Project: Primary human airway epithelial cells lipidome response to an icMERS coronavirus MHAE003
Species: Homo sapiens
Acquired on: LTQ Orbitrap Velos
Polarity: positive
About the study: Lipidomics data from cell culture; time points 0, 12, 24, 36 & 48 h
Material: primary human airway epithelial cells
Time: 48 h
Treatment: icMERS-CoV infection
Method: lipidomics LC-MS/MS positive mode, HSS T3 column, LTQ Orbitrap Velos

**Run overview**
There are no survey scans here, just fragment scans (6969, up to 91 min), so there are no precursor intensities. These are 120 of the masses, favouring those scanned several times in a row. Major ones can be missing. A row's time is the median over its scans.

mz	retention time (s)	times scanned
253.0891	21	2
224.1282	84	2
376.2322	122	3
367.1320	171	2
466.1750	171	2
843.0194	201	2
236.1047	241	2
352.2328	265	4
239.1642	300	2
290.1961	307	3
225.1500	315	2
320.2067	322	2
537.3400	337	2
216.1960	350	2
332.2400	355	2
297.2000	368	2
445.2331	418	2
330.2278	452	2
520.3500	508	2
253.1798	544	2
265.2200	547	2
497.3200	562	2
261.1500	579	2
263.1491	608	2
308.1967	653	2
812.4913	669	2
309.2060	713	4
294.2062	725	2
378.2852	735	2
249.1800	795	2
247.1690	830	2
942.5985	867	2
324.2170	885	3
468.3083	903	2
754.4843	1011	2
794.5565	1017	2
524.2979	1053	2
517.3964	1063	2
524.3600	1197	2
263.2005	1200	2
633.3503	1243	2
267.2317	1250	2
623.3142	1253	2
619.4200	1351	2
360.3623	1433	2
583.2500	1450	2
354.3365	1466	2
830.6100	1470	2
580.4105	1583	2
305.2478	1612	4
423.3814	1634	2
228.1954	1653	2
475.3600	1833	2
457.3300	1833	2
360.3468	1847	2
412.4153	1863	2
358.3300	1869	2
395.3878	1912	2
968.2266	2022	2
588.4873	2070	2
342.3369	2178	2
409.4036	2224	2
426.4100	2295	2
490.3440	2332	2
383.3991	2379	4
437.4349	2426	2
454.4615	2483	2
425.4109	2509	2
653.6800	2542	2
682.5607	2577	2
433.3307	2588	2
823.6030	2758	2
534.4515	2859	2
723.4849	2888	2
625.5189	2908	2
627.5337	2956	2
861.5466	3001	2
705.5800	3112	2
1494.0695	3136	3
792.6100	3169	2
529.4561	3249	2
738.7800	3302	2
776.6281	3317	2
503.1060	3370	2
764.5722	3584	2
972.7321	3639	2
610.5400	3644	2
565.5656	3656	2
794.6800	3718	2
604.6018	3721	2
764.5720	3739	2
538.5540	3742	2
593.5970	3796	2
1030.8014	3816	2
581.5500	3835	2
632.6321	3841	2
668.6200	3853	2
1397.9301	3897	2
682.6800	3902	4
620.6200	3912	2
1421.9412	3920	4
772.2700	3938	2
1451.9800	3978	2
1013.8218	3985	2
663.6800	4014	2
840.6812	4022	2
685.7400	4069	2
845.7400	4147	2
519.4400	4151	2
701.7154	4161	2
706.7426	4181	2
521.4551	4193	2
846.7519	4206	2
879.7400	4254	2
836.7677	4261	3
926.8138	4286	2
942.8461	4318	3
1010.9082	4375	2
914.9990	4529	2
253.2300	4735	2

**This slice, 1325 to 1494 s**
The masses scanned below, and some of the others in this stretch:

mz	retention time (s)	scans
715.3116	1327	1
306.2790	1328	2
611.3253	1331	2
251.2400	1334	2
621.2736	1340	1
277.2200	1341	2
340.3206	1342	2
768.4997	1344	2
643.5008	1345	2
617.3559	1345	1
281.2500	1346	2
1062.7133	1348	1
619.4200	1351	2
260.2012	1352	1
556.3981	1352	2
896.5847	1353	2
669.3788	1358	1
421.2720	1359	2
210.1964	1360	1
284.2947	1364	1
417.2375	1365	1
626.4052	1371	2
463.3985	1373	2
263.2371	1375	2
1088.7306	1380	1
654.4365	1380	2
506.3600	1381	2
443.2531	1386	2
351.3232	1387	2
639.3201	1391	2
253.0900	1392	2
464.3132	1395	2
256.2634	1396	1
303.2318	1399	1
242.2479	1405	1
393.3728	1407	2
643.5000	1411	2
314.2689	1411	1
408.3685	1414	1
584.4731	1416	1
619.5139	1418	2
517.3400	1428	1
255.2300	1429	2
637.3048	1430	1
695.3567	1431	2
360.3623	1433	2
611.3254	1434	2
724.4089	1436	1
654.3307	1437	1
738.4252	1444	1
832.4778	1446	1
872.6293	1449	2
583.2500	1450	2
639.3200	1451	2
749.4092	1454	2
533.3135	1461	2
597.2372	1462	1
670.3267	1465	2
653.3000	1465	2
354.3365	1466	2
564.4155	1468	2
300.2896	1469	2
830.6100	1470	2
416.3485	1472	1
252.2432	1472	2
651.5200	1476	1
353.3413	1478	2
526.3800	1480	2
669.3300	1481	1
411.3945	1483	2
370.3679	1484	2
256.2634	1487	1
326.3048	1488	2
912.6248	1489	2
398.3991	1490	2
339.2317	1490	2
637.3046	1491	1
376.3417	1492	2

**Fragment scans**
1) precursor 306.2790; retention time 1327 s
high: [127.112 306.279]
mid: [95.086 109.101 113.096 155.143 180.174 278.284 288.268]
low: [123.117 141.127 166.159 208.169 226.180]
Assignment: The ion is C20H36NO+.
Peak assignments: 95.086 C7H11+; 109.101 C8H13+; 113.096 C7H13O+; 123.117 C9H15+; 127.112 C8H15O+; 141.127 C9H17O+; 155.143 C10H19O+; 166.159 C11H20N+; 180.174 C12H22N+; 208.169 C13H22NO+; 278.284 C19H36N+; 288.268 C20H34N+; 306.279 C20H36NO+ precursor

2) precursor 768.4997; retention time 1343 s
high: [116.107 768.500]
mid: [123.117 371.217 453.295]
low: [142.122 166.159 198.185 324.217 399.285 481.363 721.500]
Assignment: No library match. Formula: undetermined. Small ions: 166.159 C11H20N+, 123.117 C9H15+.

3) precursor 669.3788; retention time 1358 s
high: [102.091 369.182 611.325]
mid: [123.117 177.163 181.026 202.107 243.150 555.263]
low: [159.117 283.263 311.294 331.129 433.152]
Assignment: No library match. Formula: undetermined. Small ions: 159.117 C12H15+, 123.117 C9H15+, 102.091 C5H12NO+.

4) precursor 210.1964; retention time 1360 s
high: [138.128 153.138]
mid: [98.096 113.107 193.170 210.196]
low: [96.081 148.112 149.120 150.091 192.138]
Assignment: Ion C12H24N3+, likely [M+H]+ of C12H23N3; structure open.
Peak assignments: 96.081 C6H10N+; 98.096 C6H12N+; 113.107 C6H13N2+; 138.128 C9H16N+; 153.138 C9H17N2+; 193.170 C12H21N2+; 210.196 C12H24N3+ precursor

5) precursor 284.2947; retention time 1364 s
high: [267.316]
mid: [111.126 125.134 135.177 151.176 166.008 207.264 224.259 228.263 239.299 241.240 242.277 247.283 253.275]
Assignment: The ion is C18H38NO+. Much of the strong signal is not assigned to this ion.

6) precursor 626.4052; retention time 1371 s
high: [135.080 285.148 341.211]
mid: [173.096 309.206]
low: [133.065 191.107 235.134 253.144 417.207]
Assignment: Ion C37H56NO7+, likely [M+NH4]+ of C37H52O7; structure open. Class: Benzene and substituted derivatives.
Peak assignments: 133.065 C9H9O+; 135.080 C9H11O+; 173.096 C12H13O+; 191.107 C12H15O2+; 253.144 C14H21O4+; 285.148 C18H21O3+; 309.206 C18H29O4+; 341.211 C22H29O3+

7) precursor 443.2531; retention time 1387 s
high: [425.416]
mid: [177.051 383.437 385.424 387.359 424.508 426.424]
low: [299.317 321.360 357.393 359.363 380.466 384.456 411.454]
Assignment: Ion formula probably C21H41NaO6P+. A better scan would help confirm this.

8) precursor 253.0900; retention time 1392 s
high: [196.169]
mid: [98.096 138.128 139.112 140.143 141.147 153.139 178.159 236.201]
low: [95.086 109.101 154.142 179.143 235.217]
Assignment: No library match. Formula: undetermined. Small ions: 95.086 C7H11+.

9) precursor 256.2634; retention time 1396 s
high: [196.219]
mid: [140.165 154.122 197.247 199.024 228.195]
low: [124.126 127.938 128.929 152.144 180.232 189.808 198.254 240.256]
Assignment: The ion is C16H34NO+.

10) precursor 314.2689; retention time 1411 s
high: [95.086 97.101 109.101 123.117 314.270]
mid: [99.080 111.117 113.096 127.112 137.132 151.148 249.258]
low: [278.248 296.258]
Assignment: The ion is C18H36NO3+.
Peak assignments: 95.086 C7H11+; 97.101 C7H13+; 99.080 C6H11O+; 109.101 C8H13+; 111.117 C8H15+; 113.096 C7H13O+; 123.117 C9H15+; 127.112 C8H15O+; 137.132 C10H17+; 151.148 C11H19+; 278.248 C18H32NO+; 296.258 C18H34NO2+; 314.270 C18H36NO3+ precursor

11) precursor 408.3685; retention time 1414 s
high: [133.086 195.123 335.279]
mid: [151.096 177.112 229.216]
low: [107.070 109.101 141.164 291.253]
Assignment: Ion C22H50NO5+, likely [M+NH4]+ of C22H46O5; structure open. Class: Organooxygen compounds.
Possible structures for C22H46O5 [M+NH4]+ (probability): 47% 2-[2-[2-(2-tetradecoxyethoxy)ethoxy]ethoxy]ethanol, CCCCCCCCCCCCCCOCCOCCOCCOCCO; 3% CCCCCCCCCCC(C)CCOCCOCCOCCOCCO (in silico); 50% not listed
Peak assignments: 107.070 C4H11O3+; 141.164 C10H21+; 151.096 C6H15O4+; 195.123 C8H19O5+; 335.279 C18H39O5+

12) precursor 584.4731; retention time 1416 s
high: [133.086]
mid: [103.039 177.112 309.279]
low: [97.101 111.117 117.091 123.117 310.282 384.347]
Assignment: Ion C30H66NO9+, likely [M+NH4]+ of C30H62O9; structure open. Class: Organooxygen compounds.
Possible structures for C30H62O9 [M+NH4]+ (probability): 58% CCCCCCCCCCCCCCOCCOCCOCCOCCOCCOCCOCCOCCO; 42% not listed
Peak assignments: 97.101 C7H13+; 103.039 C4H7O3+; 111.117 C8H15+; 117.091 C6H13O2+; 123.117 C9H15+; 133.086 C6H13O3+; 177.112 C8H17O4+; 309.279 C20H37O2+

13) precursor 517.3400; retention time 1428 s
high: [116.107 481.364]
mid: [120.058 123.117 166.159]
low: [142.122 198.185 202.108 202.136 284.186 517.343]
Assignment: Ion formula probably C27H50ClN2O5+.
Peak assignments: 116.107 C6H14NO+; 120.058 C5H11ClN+; 123.117 C9H15+; 142.122 C8H16NO+; 166.159 C11H20N+; 202.108 C9H16NO4+; 481.364 C27H49N2O5+; 517.343 C27H50ClN2O5+ precursor

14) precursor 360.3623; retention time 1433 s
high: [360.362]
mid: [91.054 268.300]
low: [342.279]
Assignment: Tentatively Cetalkonium, CCCCCCCCCCCCCCCC[N+](C)(C)Cc1ccccc1 or a related isomer (C25H46N, [M]+). Class: Benzene and substituted derivatives.
Peak assignments: 91.054 C7H7+; 268.300 C18H38N+; 360.362 C25H46N+ precursor

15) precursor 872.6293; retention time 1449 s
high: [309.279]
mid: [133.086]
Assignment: Ion C44H90NO15+, likely [M+NH4]+ of C44H86O15; structure open.
Possible structures for C44H86O15 [M+NH4]+ (probability): 20% CCCCCCCCC=CCCCCCCCC(=O)OCCOCCOCCOCCOCCOCCOCCOCCOCCOCCOCCOCCOCCO (in silico); 80% not listed
Peak assignments: 133.086 C6H13O3+; 309.279 C20H37O2+

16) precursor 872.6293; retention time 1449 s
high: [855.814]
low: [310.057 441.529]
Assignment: The ion is C44H90NO15+. A better scan would help confirm this. Much of the strong signal is not assigned to this ion.

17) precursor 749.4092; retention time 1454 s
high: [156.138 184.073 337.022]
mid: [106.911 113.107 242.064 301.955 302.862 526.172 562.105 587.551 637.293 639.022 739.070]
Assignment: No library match. Formula: undetermined. Small ions: 156.138 C9H18NO+, 113.107 C6H13N2+.

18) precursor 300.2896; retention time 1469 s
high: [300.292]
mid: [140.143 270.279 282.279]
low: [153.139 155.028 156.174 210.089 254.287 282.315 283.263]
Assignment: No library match. Ranked ion formulas (unconfirmed): C18H38NO2+ 0.92. If right, neutral C18H37NO2, [M+H]+. Under C18H38NO2+: fragments: 283.263 C18H35O2+, 282.279 C18H36NO+, 270.279 C17H36NO+, 156.174 C10H22N+, 140.143 C9H18N+. Precursor loses NH3 to 283.263, H2O to 282.279, CH2O to 270.279.

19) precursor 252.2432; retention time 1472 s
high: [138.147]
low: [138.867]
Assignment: The ion is C15H30N3+. A better scan would help confirm this. Much of the strong signal is not assigned to this ion.

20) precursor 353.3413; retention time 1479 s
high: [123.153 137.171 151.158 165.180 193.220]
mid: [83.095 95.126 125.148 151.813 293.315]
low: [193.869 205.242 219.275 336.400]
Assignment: The ion is C23H45O2+. A better scan would help confirm this. Much of the strong signal is not assigned to this ion.

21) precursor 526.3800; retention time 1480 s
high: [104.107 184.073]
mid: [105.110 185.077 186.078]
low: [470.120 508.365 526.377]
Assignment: Ion formula probably C26H55NO7P+. The selected precursor is its M+2 isotope peak.

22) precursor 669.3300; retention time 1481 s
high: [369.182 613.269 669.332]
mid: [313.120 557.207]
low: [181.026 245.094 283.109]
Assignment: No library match. Ranked ion formulas (unconfirmed): C41H46N2NaO5+ 0.30. Precursor loses C4H8 to 613.269.

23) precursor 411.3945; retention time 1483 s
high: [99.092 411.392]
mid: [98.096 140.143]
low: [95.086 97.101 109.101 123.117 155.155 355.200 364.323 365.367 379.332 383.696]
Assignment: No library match. Ranked ion formulas (unconfirmed): C25H51N2O2+ 0.54. If right, neutral C25H50N2O2, [M+H]+. Under C25H51N2O2+: assigned ions: 140.143 C9H18N+, 123.117 C9H15+, 109.101 C8H13+, 99.092 C5H11N2+, 98.096 C6H12N+, 97.101 C7H13+, 95.086 C7H11+.

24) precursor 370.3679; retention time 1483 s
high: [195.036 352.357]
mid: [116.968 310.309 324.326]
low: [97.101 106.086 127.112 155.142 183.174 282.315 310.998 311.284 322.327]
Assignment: Ion formula probably C23H48NO2+. A better scan would help confirm this.

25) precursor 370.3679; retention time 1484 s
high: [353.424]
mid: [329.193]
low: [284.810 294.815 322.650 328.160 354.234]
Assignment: Ion formula probably C23H48NO2+. A better scan would help confirm this. Much of the strong signal is not assigned to this ion.

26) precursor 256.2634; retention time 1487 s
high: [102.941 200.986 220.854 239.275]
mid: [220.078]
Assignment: Ion formula probably C16H34NO+. Much of the strong signal is not assigned to this ion.

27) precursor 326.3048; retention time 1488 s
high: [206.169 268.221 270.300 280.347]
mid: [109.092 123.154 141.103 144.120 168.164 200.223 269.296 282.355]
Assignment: The ion is C20H40NO2+. Much of the strong signal is not assigned to this ion.

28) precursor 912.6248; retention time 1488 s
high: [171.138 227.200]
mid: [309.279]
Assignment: Ion formula probably C46H90NO16+.
Peak assignments: 171.138 C10H19O2+; 227.200 C14H27O2+; 309.279 C20H37O2+

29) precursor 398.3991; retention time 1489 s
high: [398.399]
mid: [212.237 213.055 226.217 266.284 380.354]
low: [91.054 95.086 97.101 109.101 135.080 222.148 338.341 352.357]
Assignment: Ion formula probably C25H52NO2+. A better scan would help confirm this.
Peak assignments: 91.054 C7H7+; 95.086 C7H11+; 97.101 C7H13+; 109.101 C8H13+; 212.237 C14H30N+; 226.217 C14H28NO+; 266.284 C18H36N+; 338.341 C22H44NO+; 352.357 C23H46NO+; 398.399 C25H52NO2+ precursor

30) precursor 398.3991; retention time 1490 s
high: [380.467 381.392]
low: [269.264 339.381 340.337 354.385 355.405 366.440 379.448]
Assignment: Ion formula probably C25H52NO2+. Much of the strong signal is not assigned to this ion.

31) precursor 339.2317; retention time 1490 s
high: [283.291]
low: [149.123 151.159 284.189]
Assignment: The ion is C23H31O2+. A better scan would help confirm this. Much of the strong signal is not assigned to this ion.

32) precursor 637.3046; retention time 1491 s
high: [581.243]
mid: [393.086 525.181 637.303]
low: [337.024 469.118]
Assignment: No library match. Ranked ion formulas (unconfirmed): C27H50NaO15+ 0.37. Precursor loses C4H8 to 581.243.

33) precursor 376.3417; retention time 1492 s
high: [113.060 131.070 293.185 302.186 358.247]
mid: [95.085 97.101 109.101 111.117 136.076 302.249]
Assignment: Ion formula probably C21H46NO4+.
Possible structures for C21H42O4 [M+NH4]+ (probability): 49% 2-methyl-6-[(2R)-pentadecan-2-yl]oxyoxane-3,5-diol, CCCCCCCCCCCCCC(C)OC1OC(C)C(O)CC1O; 51% not listed
Peak assignments: 95.085 C7H11+; 97.101 C7H13+; 109.101 C8H13+; 111.117 C8H15+; 113.060 C6H9O2+; 131.070 C6H11O3+

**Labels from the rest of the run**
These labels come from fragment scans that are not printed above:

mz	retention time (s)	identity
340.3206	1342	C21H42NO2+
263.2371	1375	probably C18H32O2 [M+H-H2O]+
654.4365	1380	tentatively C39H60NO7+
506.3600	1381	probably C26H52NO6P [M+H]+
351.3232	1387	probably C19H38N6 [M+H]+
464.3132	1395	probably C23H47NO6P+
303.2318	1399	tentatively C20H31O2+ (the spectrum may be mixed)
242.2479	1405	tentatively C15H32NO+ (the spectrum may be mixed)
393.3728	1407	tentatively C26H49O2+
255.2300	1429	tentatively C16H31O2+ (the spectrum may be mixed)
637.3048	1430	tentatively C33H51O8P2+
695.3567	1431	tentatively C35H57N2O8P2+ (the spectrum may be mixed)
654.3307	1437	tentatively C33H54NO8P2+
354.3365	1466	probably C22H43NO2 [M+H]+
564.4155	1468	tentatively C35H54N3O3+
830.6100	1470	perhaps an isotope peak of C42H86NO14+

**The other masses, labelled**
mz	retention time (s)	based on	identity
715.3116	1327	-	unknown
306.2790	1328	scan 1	C20H36NO+
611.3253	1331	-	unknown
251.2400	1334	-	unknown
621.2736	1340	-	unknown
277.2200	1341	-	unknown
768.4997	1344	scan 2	unknown
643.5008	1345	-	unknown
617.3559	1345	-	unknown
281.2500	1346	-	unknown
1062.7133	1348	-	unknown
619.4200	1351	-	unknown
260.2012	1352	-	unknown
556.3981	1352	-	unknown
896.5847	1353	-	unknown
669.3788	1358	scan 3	unknown
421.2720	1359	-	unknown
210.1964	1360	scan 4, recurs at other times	probably C12H23N3 [M+H]+ (perhaps background, or a peak's tail)
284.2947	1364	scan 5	probably C18H38NO+ (the spectrum may be mixed)
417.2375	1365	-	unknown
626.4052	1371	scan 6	probably C37H52O7 [M+NH4]+
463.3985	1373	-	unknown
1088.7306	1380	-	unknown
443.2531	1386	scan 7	tentatively C21H41NaO6P+
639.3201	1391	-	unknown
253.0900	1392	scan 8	unknown
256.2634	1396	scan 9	C16H34NO+
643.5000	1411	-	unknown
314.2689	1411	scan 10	C18H36NO3+
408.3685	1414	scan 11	probably C22H46O5 [M+NH4]+
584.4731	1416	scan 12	probably C30H62O9 [M+NH4]+
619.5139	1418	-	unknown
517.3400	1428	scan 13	tentatively C27H50ClN2O5+
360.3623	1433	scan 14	tentatively Cetalkonium or an isomer, C25H46N [M]+, usually a lab contaminant
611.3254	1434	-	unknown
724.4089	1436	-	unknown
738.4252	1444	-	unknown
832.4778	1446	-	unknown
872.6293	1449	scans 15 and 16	probably C44H86O15 [M+NH4]+
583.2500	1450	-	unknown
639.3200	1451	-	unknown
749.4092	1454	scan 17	unknown
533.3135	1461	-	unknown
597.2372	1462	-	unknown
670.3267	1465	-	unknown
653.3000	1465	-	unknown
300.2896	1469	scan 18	unknown
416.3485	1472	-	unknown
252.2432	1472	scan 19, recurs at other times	probably C15H30N3+ (the spectrum may be mixed) (perhaps background, or a peak's tail)
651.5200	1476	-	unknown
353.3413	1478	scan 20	probably C23H45O2+ (the spectrum may be mixed)
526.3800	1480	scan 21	perhaps an isotope peak of C26H55NO7P+
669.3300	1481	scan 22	unknown
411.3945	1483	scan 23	unknown
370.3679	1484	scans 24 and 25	tentatively C23H48NO2+
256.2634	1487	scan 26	tentatively C16H34NO+ (the spectrum may be mixed)
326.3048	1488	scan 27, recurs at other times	probably C20H40NO2+ (the spectrum may be mixed) (perhaps background, or a peak's tail)
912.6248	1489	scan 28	tentatively C46H90NO16+
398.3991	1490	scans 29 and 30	tentatively C25H52NO2+
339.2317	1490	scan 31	probably C23H31O2+ (the spectrum may be mixed)
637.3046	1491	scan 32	unknown
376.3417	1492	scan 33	tentatively C21H46NO4+